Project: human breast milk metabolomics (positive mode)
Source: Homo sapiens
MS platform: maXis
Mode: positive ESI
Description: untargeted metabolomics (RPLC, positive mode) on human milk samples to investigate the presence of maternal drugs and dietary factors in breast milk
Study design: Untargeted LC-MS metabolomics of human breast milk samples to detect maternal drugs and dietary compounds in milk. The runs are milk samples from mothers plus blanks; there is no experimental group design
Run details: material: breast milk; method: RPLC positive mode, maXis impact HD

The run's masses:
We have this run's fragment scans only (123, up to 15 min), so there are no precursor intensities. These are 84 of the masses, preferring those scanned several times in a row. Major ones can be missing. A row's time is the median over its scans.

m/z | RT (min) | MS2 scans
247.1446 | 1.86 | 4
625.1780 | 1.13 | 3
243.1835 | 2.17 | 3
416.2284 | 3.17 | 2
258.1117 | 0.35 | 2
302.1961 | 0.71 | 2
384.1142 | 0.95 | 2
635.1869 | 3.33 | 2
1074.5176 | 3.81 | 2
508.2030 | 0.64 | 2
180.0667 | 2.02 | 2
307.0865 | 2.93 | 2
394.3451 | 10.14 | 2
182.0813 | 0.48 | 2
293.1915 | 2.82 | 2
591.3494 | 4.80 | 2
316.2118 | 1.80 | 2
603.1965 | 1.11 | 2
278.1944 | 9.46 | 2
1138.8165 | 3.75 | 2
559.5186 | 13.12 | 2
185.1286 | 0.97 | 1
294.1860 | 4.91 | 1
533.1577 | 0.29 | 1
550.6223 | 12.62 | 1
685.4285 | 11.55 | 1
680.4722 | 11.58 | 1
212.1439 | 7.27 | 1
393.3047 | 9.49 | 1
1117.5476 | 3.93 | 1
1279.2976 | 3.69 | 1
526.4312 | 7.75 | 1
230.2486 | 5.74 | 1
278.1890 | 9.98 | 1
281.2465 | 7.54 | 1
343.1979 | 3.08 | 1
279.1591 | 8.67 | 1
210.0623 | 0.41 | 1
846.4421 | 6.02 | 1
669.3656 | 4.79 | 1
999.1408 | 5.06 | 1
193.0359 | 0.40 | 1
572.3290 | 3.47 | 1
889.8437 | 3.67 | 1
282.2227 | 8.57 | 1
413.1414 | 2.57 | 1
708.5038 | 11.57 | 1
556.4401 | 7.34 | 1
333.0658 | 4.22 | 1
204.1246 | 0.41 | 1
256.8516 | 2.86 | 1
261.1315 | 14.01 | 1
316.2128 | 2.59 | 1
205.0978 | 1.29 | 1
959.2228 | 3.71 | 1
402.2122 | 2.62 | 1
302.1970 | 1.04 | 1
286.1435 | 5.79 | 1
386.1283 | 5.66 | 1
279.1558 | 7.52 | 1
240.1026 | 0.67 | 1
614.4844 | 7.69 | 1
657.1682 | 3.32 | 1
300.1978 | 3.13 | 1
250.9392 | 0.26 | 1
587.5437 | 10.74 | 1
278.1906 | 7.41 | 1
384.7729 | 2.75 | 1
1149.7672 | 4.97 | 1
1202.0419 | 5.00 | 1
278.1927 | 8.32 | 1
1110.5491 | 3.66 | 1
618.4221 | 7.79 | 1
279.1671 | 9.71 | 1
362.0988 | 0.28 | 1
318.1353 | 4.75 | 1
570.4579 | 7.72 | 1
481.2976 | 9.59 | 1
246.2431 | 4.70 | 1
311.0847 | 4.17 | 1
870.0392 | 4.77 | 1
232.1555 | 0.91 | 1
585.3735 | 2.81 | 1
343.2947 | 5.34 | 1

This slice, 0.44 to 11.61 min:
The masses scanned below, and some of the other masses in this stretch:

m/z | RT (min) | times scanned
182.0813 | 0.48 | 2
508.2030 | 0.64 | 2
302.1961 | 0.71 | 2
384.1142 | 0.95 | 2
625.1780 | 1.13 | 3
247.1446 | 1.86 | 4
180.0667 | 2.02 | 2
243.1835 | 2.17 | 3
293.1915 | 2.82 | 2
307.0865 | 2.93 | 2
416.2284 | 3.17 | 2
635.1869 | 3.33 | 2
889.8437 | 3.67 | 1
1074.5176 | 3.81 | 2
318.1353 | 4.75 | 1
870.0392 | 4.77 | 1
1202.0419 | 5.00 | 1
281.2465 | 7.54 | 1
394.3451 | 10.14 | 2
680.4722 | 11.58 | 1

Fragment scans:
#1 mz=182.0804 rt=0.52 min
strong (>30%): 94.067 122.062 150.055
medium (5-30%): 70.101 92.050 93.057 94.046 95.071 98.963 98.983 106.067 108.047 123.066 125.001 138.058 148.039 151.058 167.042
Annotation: Tentative composition C9H12NO3+.
Peaks: 92.050 C6H6N+ (loss of C3H6O3) | 94.067 C6H8N+ (loss of C3H4O3) | 106.067 C7H8N+ (loss of C2H4O3) | 122.062 C7H8NO+ (loss of C2H4O2) | 148.039 C8H6NO2+ | 150.055 C8H8NO2+ (loss of CH4O)

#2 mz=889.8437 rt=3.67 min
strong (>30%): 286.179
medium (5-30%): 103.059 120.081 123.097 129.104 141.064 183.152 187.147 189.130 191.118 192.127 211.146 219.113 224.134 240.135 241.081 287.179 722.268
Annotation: Not annotated.

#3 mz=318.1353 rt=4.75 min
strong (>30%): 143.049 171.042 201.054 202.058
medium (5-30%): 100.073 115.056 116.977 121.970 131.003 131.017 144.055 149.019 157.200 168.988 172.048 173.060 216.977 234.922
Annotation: Composition C17H20NO5+; not identified further.

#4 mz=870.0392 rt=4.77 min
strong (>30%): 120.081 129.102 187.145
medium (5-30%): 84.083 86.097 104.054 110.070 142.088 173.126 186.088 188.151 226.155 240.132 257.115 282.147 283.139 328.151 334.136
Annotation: Low-mass fragments fit 142.088 C7H12NO2+, 86.097 C5H12N+.

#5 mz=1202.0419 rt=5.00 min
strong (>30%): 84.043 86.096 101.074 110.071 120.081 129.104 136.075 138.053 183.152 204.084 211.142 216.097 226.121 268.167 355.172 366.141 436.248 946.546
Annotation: Low-mass fragments fit 129.104 C6H13N2O+, 86.096 C5H12N+.

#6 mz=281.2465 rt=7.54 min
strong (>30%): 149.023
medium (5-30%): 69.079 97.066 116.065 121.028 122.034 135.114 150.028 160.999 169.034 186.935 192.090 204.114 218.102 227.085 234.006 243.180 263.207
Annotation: Tentative composition C18H33O2+. This scan alone may not settle the call. Some main peaks are unassigned, so the spectrum may be mixed.

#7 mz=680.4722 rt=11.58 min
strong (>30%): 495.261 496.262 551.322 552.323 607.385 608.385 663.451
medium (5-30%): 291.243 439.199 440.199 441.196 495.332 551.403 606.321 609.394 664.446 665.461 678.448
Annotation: Formula candidates: C38H66NO9+, score 0.28.

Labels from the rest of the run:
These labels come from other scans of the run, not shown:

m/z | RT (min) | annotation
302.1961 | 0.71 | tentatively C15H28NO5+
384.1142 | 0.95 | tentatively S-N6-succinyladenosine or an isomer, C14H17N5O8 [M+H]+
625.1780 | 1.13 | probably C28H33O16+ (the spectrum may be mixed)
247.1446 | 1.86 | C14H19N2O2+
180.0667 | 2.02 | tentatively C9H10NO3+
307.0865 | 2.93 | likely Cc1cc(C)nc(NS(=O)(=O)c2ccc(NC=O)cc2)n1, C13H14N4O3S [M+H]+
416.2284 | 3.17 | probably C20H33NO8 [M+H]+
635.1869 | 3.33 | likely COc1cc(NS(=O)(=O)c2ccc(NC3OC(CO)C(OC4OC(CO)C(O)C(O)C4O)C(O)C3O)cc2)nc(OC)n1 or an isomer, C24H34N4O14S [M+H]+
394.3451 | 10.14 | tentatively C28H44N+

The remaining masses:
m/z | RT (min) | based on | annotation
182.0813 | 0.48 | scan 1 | tentatively C9H12NO3+
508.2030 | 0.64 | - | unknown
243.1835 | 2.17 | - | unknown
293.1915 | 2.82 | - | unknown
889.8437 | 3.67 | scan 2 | unknown
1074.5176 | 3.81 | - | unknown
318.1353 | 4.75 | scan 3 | probably C17H20NO5+
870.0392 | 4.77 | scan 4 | unknown
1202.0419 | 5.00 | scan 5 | unknown
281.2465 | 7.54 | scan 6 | tentatively C18H33O2+ (the spectrum may be mixed)
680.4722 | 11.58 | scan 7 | unknown